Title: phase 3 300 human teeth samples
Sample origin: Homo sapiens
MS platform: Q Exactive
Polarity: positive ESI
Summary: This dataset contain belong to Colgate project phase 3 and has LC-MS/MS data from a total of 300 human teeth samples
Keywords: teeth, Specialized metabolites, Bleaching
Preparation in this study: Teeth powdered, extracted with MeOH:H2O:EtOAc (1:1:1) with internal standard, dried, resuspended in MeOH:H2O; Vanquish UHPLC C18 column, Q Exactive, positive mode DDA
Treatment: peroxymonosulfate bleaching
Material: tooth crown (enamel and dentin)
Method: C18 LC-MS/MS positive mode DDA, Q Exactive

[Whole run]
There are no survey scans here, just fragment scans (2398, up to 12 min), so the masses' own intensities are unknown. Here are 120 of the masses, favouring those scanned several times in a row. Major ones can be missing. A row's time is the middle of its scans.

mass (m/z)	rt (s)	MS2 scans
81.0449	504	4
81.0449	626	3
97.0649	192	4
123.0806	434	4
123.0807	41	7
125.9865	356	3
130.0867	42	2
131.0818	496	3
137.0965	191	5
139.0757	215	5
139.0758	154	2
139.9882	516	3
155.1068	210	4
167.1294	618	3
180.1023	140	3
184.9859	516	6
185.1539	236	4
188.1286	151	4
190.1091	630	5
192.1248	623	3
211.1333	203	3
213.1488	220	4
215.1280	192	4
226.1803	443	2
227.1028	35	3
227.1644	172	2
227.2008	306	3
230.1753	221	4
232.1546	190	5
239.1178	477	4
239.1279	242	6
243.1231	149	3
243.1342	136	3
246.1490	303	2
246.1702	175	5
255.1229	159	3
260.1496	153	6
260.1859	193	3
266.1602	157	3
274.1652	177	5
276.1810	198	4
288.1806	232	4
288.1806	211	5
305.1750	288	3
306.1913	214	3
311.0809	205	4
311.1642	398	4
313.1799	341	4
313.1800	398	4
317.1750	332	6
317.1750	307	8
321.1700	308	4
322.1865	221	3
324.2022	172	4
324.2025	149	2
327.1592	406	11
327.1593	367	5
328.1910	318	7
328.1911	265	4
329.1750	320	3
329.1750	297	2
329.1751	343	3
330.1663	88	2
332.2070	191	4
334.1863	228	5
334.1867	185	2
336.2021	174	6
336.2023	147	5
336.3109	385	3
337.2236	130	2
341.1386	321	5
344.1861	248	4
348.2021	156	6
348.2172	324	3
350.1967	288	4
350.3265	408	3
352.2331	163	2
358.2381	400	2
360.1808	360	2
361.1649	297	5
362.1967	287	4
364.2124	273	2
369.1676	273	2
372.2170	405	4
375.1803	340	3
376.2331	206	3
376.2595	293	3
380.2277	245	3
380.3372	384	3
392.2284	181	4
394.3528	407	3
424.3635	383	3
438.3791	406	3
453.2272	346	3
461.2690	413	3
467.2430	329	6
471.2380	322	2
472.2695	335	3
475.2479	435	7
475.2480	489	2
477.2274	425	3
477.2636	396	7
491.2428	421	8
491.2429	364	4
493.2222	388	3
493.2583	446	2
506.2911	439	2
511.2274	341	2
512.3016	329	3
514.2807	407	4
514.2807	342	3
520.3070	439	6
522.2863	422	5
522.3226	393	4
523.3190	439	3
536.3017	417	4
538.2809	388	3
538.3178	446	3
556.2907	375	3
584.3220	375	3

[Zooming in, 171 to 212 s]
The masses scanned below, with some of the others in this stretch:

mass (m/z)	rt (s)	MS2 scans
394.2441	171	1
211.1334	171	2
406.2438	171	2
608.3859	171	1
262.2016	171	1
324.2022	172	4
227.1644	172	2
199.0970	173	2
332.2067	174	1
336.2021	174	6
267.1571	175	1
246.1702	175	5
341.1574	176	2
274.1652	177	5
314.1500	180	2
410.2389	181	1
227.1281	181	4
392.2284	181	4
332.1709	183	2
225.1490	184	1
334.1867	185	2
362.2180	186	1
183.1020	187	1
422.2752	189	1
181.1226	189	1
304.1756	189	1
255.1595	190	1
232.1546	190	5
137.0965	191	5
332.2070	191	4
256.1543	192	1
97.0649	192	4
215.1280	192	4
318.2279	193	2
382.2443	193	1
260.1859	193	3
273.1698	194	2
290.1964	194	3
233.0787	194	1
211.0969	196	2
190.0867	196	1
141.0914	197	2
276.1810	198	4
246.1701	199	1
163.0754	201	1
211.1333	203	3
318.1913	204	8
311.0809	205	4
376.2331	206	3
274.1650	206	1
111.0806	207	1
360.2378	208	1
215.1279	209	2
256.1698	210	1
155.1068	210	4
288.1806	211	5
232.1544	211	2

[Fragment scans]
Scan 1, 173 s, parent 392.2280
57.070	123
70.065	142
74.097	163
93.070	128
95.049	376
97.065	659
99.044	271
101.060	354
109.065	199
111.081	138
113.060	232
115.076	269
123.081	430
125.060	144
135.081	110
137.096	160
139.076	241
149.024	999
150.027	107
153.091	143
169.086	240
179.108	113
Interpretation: Ion C18H34NO8+, likely [M+NH4]+ of C18H30O8; structure open.
Peak formulas, by exact mass:
- 57.070: C4H9+
- 93.070: C7H9+
- 95.049: C6H7O+
- 97.065: C6H9O+
- 99.044: C5H7O2+
- 101.060: C5H9O2+
- 109.065: C7H9O+
- 111.081: C7H11O+
- 113.060: C6H9O2+
- 115.076: C6H11O2+
- 125.060: C7H9O2+
- 135.081: C9H11O+
- 137.096: C9H13O+
- 139.076: C8H11O2+
- 149.024: C8H5O3+
- 153.091: C9H13O2+
- 169.086: C9H13O3+
- 179.108: C11H15O2+

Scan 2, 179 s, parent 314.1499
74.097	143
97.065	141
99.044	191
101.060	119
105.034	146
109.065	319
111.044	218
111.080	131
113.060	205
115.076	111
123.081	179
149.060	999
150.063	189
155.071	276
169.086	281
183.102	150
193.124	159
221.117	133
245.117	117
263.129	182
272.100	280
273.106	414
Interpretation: Low-mass fragments fit 155.071 C8H11O3+, 115.076 C6H11O2+, 113.060 C6H9O2+, 111.044 C6H7O2+, 109.065 C7H9O+, 101.060 C5H9O2+, 99.044 C5H7O2+, 97.065 C6H9O+, 74.097 C4H12N+. Formula: undetermined. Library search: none.

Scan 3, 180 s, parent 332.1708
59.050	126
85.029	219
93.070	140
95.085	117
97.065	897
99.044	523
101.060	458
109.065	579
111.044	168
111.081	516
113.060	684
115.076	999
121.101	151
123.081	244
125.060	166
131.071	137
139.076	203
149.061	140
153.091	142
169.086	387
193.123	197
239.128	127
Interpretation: Best ion formula, uncertain: C15H26NO7+.
Peak formulas, by exact mass:
- 59.050: C3H7O+
- 85.029: C4H5O2+
- 93.070: C7H9+
- 95.085: C7H11+
- 97.065: C6H9O+
- 99.044: C5H7O2+
- 101.060: C5H9O2+
- 109.065: C7H9O+
- 111.044: C6H7O2+
- 111.081: C7H11O+
- 113.060: C6H9O2+
- 115.076: C6H11O2+
- 121.101: C9H13+
- 125.060: C7H9O2+
- 131.071: C6H11O3+
- 139.076: C8H11O2+
- 149.061: C9H9O2+
- 153.091: C9H13O2+
- 169.086: C9H13O3+
- 193.123: C12H17O2+
- 239.128: C13H19O4+ (C2H7NO3 lost)

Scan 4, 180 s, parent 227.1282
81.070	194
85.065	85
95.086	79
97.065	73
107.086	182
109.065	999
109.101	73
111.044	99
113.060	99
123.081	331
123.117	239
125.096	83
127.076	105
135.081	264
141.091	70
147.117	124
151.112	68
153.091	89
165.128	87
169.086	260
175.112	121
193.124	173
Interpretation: Ion C12H19O4+, likely [M+H]+ of C12H18O4; structure open.
Peak formulas, by exact mass:
- 81.070: C6H9+
- 85.065: C5H9O+
- 95.086: C7H11+
- 97.065: C6H9O+
- 107.086: C8H11+
- 109.065: C7H9O+
- 109.101: C8H13+
- 111.044: C6H7O2+
- 113.060: C6H9O2+
- 123.117: C9H15+
- 125.096: C8H13O+
- 127.076: C7H11O2+
- 135.081: C9H11O+ (C3H8O3 lost)
- 141.091: C8H13O2+ (C4H6O2 lost)
- 147.117: C11H15+ (CH4O4 lost)
- 151.112: C10H15O+ (C2H4O3 lost)
- 153.091: C9H13O2+ (C3H6O2 lost)
- 165.128: C11H17O+ (CH2O3 lost)
- 169.086: C9H13O3+ (C3H6O lost)

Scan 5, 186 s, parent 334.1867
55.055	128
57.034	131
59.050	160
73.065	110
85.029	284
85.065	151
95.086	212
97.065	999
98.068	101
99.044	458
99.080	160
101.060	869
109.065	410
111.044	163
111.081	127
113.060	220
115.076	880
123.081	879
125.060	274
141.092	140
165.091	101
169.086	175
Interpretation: Ion C15H28NO7+, likely [M+NH4]+ of C15H24O7; structure open.
Peak formulas, by exact mass:
- 55.055: C4H7+
- 57.034: C3H5O+
- 59.050: C3H7O+
- 73.065: C4H9O+
- 85.029: C4H5O2+
- 85.065: C5H9O+
- 95.086: C7H11+
- 97.065: C6H9O+
- 99.044: C5H7O2+
- 99.080: C6H11O+
- 101.060: C5H9O2+
- 109.065: C7H9O+
- 111.044: C6H7O2+
- 111.081: C7H11O+
- 113.060: C6H9O2+
- 115.076: C6H11O2+
- 125.060: C7H9O2+
- 141.092: C8H13O2+
- 165.091: C10H13O2+
- 169.086: C9H13O3+

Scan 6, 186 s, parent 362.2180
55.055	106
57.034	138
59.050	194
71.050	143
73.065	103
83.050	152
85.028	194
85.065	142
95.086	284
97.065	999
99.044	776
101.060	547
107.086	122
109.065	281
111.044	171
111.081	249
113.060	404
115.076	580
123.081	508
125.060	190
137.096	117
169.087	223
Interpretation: Ion C17H32NO7+, likely [M+NH4]+ of C17H28O7; structure open.
Peak formulas, by exact mass:
- 55.055: C4H7+
- 57.034: C3H5O+
- 59.050: C3H7O+
- 71.050: C4H7O+
- 73.065: C4H9O+
- 83.050: C5H7O+
- 85.028: C4H5O2+
- 85.065: C5H9O+
- 95.086: C7H11+
- 97.065: C6H9O+
- 99.044: C5H7O2+
- 101.060: C5H9O2+
- 107.086: C8H11+
- 109.065: C7H9O+
- 111.044: C6H7O2+
- 111.081: C7H11O+
- 113.060: C6H9O2+
- 115.076: C6H11O2+
- 125.060: C7H9O2+
- 137.096: C9H13O+
- 169.087: C9H13O3+

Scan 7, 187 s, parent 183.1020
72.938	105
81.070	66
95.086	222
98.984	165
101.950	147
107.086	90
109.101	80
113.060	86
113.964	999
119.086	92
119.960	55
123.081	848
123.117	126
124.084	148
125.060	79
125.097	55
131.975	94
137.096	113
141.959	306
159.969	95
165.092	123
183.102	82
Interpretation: Ion C10H15O3+, likely [M+H]+ of C10H14O3; structure open. Much of the strong signal is not assigned to this ion.

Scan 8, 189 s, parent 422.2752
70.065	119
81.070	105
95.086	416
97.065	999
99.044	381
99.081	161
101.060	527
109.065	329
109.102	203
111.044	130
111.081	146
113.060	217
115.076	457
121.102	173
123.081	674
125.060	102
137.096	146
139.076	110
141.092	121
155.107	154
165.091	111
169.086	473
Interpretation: Ion C20H40NO8+, likely [M+NH4]+ of C20H36O8; structure open.
Peak formulas, by exact mass:
- 81.070: C6H9+
- 95.086: C7H11+
- 97.065: C6H9O+
- 99.044: C5H7O2+
- 99.081: C6H11O+
- 101.060: C5H9O2+
- 109.065: C7H9O+
- 109.102: C8H13+
- 111.044: C6H7O2+
- 111.081: C7H11O+
- 113.060: C6H9O2+
- 115.076: C6H11O2+
- 121.102: C9H13+
- 125.060: C7H9O2+
- 137.096: C9H13O+
- 139.076: C8H11O2+
- 141.092: C8H13O2+
- 155.107: C9H15O2+
- 165.091: C10H13O2+
- 169.086: C9H13O3+

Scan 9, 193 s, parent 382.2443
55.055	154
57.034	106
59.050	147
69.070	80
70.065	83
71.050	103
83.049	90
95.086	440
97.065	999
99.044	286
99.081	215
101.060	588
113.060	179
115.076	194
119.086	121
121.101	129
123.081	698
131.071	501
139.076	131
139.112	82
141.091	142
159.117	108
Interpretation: Ion C17H36NO8+, likely [M+NH4]+ of C17H32O8; structure open.
Peak formulas, by exact mass:
- 55.055: C4H7+
- 57.034: C3H5O+
- 59.050: C3H7O+
- 69.070: C5H9+
- 71.050: C4H7O+
- 83.049: C5H7O+
- 95.086: C7H11+
- 97.065: C6H9O+
- 99.044: C5H7O2+
- 99.081: C6H11O+
- 101.060: C5H9O2+
- 113.060: C6H9O2+
- 115.076: C6H11O2+
- 119.086: C9H11+
- 121.101: C9H13+
- 131.071: C6H11O3+
- 139.076: C8H11O2+
- 139.112: C9H15O+
- 141.091: C8H13O2+
- 159.117: C12H15+

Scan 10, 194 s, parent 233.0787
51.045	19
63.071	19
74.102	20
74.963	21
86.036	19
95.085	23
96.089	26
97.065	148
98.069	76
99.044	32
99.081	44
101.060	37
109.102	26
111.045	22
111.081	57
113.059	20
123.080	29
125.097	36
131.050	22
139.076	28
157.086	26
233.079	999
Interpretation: Best ion formula, uncertain: C11H14NaO4+.
Peak formulas, by exact mass:
- 95.085: C7H11+
- 97.065: C6H9O+
- 99.044: C5H7O2+
- 99.081: C6H11O+
- 101.060: C5H9O2+
- 109.102: C8H13+
- 111.045: C6H7O2+
- 111.081: C7H11O+
- 113.059: C6H9O2+
- 125.097: C8H13O+
- 131.050: C9H7O+
- 139.076: C8H11O2+ (C3H3NaO2 lost)
- 157.086: C8H13O3+ (C3HNaO lost)
- 233.079: C11H14NaO4+ (precursor)

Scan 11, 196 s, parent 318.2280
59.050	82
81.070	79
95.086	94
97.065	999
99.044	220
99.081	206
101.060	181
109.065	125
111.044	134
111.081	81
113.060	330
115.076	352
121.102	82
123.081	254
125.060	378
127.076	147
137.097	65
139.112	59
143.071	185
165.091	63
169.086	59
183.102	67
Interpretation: Ion C16H32NO5+, likely [M+NH4]+ of C16H28O5; structure open.
Peak formulas, by exact mass:
- 59.050: C3H7O+
- 81.070: C6H9+
- 95.086: C7H11+
- 97.065: C6H9O+
- 99.044: C5H7O2+
- 99.081: C6H11O+
- 101.060: C5H9O2+
- 109.065: C7H9O+
- 111.044: C6H7O2+
- 111.081: C7H11O+
- 113.060: C6H9O2+
- 115.076: C6H11O2+
- 121.102: C9H13+
- 125.060: C7H9O2+
- 127.076: C7H11O2+
- 137.097: C9H13O+
- 139.112: C9H15O+
- 143.071: C7H11O3+
- 165.091: C10H13O2+
- 169.086: C9H13O3+

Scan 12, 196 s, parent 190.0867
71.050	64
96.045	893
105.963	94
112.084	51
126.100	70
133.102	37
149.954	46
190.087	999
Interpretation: Best ion formula, uncertain: C11H12NO2+.
Peak formulas, by exact mass:
- 71.050: C4H7O+
- 96.045: C5H6NO+ (C6H6O lost)
- 190.087: C11H12NO2+ (precursor)

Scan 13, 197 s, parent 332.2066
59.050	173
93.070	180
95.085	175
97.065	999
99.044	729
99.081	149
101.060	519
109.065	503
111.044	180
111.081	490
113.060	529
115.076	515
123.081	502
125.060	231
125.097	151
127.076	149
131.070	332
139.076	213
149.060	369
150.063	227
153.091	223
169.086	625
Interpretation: Ion C16H30NO6+, likely [M+NH4]+ of C16H26O6; structure open.
Peak formulas, by exact mass:
- 59.050: C3H7O+
- 93.070: C7H9+
- 95.085: C7H11+
- 97.065: C6H9O+
- 99.044: C5H7O2+
- 99.081: C6H11O+
- 101.060: C5H9O2+
- 109.065: C7H9O+
- 111.044: C6H7O2+
- 111.081: C7H11O+
- 113.060: C6H9O2+
- 115.076: C6H11O2+
- 125.060: C7H9O2+
- 125.097: C8H13O+
- 127.076: C7H11O2+
- 131.070: C6H11O3+
- 139.076: C8H11O2+
- 149.060: C9H9O2+
- 153.091: C9H13O2+
- 169.086: C9H13O3+

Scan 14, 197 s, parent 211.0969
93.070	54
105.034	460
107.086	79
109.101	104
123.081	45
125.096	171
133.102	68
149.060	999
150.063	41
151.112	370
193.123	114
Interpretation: [M+H]+ of C11H14O4; a weak lead is 2-(2-Hydroxyethoxy)ethyl benzoate, O=C(OCCOCCO)c1ccccc1 or something close to it.
Ranked candidates for C11H14O4 [M+H]+:
- 2-(2-Hydroxyethoxy)ethyl benzoate, O=C(OCCOCCO)c1ccccc1: 33%
- none of these: 67%
Peak formulas, by exact mass:
- 93.070: C7H9+
- 105.034: C7H5O+
- 107.086: C8H11+
- 109.101: C8H13+
- 125.096: C8H13O+ (C3H2O3 lost)
- 133.102: C10H13+ (CH2O4 lost)
- 149.060: C9H9O2+ (C2H6O2 lost)

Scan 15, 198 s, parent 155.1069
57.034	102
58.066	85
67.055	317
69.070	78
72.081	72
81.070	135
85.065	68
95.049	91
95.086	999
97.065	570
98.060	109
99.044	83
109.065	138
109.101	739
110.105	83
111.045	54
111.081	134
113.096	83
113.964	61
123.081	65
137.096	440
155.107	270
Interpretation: Ion C9H15O2+, likely [M+H]+ of C9H14O2; structure open.
Peak formulas, by exact mass:
- 57.034: C3H5O+ (C6H10O lost)
- 67.055: C5H7+ (C4H8O2 lost)
- 69.070: C5H9+ (C4H6O2 lost)
- 81.070: C6H9+ (C3H6O2 lost)
- 85.065: C5H9O+ (C4H6O lost)
- 95.049: C6H7O+ (C3H8O lost)
- 95.086: C7H11+ (C2H4O2 lost)
- 97.065: C6H9O+ (C3H6O lost)
- 99.044: C5H7O2+ (C4H8 lost)
- 109.065: C7H9O+ (C2H6O lost)
- 109.101: C8H13+ (CH2O2 lost)
- 111.045: C6H7O2+ (C3H8 lost)
- 111.081: C7H11O+ (C2H4O lost)
- 113.096: C7H13O+ (C2H2O lost)
- 137.096: C9H13O+ (H2O lost)
- 155.107: C9H15O2+ (precursor)

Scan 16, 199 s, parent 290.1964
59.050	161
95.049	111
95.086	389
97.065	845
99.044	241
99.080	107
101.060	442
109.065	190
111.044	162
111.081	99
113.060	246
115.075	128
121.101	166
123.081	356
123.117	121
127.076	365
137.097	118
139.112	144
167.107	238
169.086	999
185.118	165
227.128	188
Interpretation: Ion C14H28NO5+, likely [M+NH4]+ of C14H24O5; structure open.
Peak formulas, by exact mass:
- 59.050: C3H7O+
- 95.049: C6H7O+
- 95.086: C7H11+
- 97.065: C6H9O+
- 99.044: C5H7O2+
- 99.080: C6H11O+
- 101.060: C5H9O2+
- 109.065: C7H9O+
- 111.044: C6H7O2+
- 111.081: C7H11O+
- 113.060: C6H9O2+
- 115.075: C6H11O2+
- 121.101: C9H13+
- 123.117: C9H15+
- 127.076: C7H11O2+
- 137.097: C9H13O+
- 139.112: C9H15O+
- 185.118: C10H17O3+
- 227.128: C12H19O4+

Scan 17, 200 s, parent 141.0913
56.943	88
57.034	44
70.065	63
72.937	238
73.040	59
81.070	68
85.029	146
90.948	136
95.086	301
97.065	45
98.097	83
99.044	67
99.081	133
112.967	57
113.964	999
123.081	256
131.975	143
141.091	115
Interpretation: Ion C8H13O2+, likely [M+H]+ of C8H12O2; structure open. Much of the strong signal is not assigned to this ion.

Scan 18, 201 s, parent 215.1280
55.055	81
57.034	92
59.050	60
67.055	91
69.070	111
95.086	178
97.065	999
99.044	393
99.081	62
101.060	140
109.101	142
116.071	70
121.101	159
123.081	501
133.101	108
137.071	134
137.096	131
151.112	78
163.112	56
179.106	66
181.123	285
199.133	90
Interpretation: Ion C11H19O4+, likely [M+H]+ of C11H18O4; structure open.
Peak formulas, by exact mass:
- 55.055: C4H7+
- 57.034: C3H5O+
- 59.050: C3H7O+
- 67.055: C5H7+
- 69.070: C5H9+
- 95.086: C7H11+
- 97.065: C6H9O+
- 99.044: C5H7O2+
- 99.081: C6H11O+
- 101.060: C5H9O2+
- 109.101: C8H13+
- 121.101: C9H13+ (C2H6O4 lost)
- 133.101: C10H13+
- 137.096: C9H13O+ (C2H6O3 lost)
- 151.112: C10H15O+ (CH2O2 + H2O lost)

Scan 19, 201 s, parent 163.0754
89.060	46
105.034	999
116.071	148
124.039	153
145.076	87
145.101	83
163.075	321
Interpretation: Ion C10H11O2+, likely [M+H]+ of C10H10O2; structure open.
Ranked candidates for C10H10O2 [M+H]+:
- 1-(7-methoxycyclohepta-1,3,4,6-tetraen-1-yl)ethanone, COC1=CC=C=CC=C1C(C)=O: 16%
- Allyl benzoate, C=CCOC(=O)c1ccccc1: 14%
- Benzoylacetone, CC(=O)CC(=O)c1ccccc1: 13%
- none of these: 57%
Peak formulas, by exact mass:
- 105.034: C7H5O+ (C3H6O lost)
- 163.075: C10H11O2+ (precursor)

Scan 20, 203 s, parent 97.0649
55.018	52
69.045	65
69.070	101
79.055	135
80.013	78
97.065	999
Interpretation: Ion C6H9O+, likely [M+H]+ of C6H8O; structure open.
Ranked candidates for C6H8O [M+H]+:
- 3-methyl-2-cyclopenten-1-one, CC1=CC(=O)CC1: 20%
- 2-cyclohexen-1-one, O=C1C=CCCC1: 20%
- CC1=CCCC1=O: 9%
- none of these: 51%
Peak formulas, by exact mass:
- 55.018: C3H3O+ (C3H6 lost)
- 69.070: C5H9+ (CO lost)
- 79.055: C6H7+ (H2O lost)
- 97.065: C6H9O+ (precursor)

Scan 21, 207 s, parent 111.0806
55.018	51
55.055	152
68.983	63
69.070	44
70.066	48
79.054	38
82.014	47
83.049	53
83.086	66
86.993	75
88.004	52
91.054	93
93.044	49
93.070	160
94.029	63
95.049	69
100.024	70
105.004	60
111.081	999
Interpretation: Mass differences fit H2O to 93.070, CO to 83.086, C2H4 to 83.049, C4H8 to 55.018. Low-mass fragments fit 95.049 C6H7O+, 93.070 C7H9+, 83.086 C6H11+, 79.054 C6H7+, 70.066 C4H8N+, 69.070 C5H9+, 55.055 C4H7+, 55.018 C3H3O+. Possible markers: 70.066 (proline immonium). Formula: undetermined. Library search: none.

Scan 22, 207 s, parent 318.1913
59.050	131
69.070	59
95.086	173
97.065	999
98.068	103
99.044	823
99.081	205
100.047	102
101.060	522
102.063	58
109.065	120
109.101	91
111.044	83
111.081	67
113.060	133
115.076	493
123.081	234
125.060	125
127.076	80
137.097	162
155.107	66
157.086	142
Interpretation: Ion C15H28NO6+, likely [M+NH4]+ of C15H24O6; structure open.
Ranked candidates for C15H24O6 [M+NH4]+:
- CC=COC1C(C2COC(C)(C)O2)OC2OC(C)(C)OC21: 11%
- none of these: 89%
Peak formulas, by exact mass:
- 59.050: C3H7O+
- 69.070: C5H9+
- 95.086: C7H11+
- 97.065: C6H9O+
- 99.044: C5H7O2+
- 99.081: C6H11O+
- 101.060: C5H9O2+
- 109.065: C7H9O+
- 109.101: C8H13+
- 111.044: C6H7O2+
- 111.081: C7H11O+
- 113.060: C6H9O2+
- 115.076: C6H11O2+
- 125.060: C7H9O2+
- 127.076: C7H11O2+
- 137.097: C9H13O+
- 155.107: C9H15O2+
- 157.086: C8H13O3+

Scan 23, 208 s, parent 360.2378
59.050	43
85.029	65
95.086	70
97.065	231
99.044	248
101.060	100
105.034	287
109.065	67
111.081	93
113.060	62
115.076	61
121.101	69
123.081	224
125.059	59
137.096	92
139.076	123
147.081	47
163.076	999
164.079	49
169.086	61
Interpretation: Candidate ion formulas, none certain: C18H34NO6+, score 0.82. If C18H34NO6+: assigned ions: 169.086 C9H13O3+, 163.076 C10H11O2+, 147.081 C10H11O+, 139.076 C8H11O2+, 137.096 C9H13O+, 125.059 C7H9O2+, 121.101 C9H13+, 115.076 C6H11O2+, 113.060 C6H9O2+, 111.081 C7H11O+, 109.065 C7H9O+, 105.034 C7H5O+, 101.060 C5H9O2+, 99.044 C5H7O2+, 97.065 C6H9O+, 95.086 C7H11+, 85.029 C4H5O2+, 59.050 C3H7O+. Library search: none.

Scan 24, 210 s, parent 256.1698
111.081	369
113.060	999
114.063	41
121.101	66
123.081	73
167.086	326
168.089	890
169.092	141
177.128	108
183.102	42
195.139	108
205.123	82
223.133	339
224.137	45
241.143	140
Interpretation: Best ion formula, uncertain: C17H22NO+. Much of the strong signal is not assigned to this ion.

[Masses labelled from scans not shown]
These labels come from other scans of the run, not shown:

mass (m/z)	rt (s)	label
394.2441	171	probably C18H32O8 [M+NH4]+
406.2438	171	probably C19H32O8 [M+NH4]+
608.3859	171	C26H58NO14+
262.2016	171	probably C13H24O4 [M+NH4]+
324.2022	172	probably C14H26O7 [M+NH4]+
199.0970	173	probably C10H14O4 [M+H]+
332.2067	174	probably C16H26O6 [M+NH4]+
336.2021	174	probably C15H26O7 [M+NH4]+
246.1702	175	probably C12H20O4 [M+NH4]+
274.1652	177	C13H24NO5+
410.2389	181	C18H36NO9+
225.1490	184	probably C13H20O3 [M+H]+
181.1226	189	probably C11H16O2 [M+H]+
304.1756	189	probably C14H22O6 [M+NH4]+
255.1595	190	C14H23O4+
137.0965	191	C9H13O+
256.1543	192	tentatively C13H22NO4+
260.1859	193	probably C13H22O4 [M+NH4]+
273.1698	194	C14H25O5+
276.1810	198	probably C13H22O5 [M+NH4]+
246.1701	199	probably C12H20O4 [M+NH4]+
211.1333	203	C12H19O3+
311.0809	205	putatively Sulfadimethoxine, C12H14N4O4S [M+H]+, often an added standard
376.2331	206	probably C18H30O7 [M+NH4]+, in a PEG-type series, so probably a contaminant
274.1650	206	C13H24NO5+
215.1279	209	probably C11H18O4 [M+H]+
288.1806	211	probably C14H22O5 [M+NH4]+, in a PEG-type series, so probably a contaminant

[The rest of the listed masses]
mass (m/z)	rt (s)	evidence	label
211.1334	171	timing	probably [M+H-H2O]+ of the molecule that gives 246.1702 (C12H20O4)
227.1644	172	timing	probably [M+H-H2O]+ of the molecule that gives 262.2016 (C13H24O4)
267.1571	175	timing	probably [M+Na]+ of the molecule that gives 262.2016 (C13H24O4)
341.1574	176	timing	probably [M+Na]+ of the molecule that gives 336.2021 (C15H26O7)
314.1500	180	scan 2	unknown
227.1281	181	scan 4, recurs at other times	probably C12H18O4 [M+H]+ (perhaps background, or a peak's tail)
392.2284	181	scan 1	probably C18H30O8 [M+NH4]+
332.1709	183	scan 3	tentatively C15H26NO7+
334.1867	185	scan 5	probably C15H24O7 [M+NH4]+
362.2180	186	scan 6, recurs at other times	probably C17H28O7 [M+NH4]+ (perhaps background, or a peak's tail)
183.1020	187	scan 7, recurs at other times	probably C10H14O3 [M+H]+ (the spectrum may be mixed) (perhaps background, or a peak's tail)
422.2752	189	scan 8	probably C20H36O8 [M+NH4]+
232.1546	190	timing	probably [M+NH4]+ of the molecule that gives 215.1280 (C11H18O4)
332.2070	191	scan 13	probably C16H26O6 [M+NH4]+, in a PEG-type series, so probably a contaminant
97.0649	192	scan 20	probably C6H8O [M+H]+
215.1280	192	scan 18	probably C11H18O4 [M+H]+
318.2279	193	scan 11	probably C16H28O5 [M+NH4]+
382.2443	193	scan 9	probably C17H32O8 [M+NH4]+
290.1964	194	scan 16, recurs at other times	probably C14H24O5 [M+NH4]+ (perhaps background, or a peak's tail)
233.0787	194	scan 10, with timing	probably [M+Na]+ of the molecule that gives 211.0969 (tentatively 2-(2-Hydroxyethoxy)ethyl benzoate or an isomer), usually a lab contaminant
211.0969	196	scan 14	tentatively 2-(2-Hydroxyethoxy)ethyl benzoate or an isomer, C11H14O4 [M+H]+, usually a lab contaminant
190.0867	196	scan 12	tentatively C11H12NO2+
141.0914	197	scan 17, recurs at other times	probably C8H12O2 [M+H]+ (the spectrum may be mixed) (perhaps background, or a peak's tail)
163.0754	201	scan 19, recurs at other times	probably C10H10O2 [M+H]+ (perhaps background, or a peak's tail)
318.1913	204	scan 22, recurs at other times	probably C15H24O6 [M+NH4]+ (perhaps background, or a peak's tail)
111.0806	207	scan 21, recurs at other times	unknown (perhaps background, or a peak's tail)
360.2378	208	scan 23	unknown
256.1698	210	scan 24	tentatively C17H22NO+ (the spectrum may be mixed)
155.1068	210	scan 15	probably C9H14O2 [M+H]+
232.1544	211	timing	probably [M+NH4]+ of the molecule that gives 215.1279 (C11H18O4)

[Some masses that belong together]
- At 171 s, 3 masses probably come from one molecule, C13H24O4: 262.2016 [M+NH4]+, 267.1571 [M+Na]+ and 227.1644 [M+H-H2O]+.
- At 174 s, 2 masses probably come from one molecule, C15H26O7: 336.2021 [M+NH4]+ and 341.1574 [M+Na]+.
- At 175 s, 2 masses probably come from one molecule, C12H20O4: 246.1702 [M+NH4]+ and 211.1334 [M+H-H2O]+.
- At 192 s, 2 masses probably come from one molecule, C11H18O4: 215.1280 [M+H]+ and 232.1546 [M+NH4]+.
- At 196 s, 2 masses probably come from one molecule, tentatively 2-(2-Hydroxyethoxy)ethyl benzoate or an isomer (C11H14O4), usually a lab contaminant: 211.0969 [M+H]+ and 233.0787 [M+Na]+.
- At 209 s, 2 masses probably come from one molecule, C11H18O4: 215.1279 [M+H]+ and 232.1544 [M+NH4]+.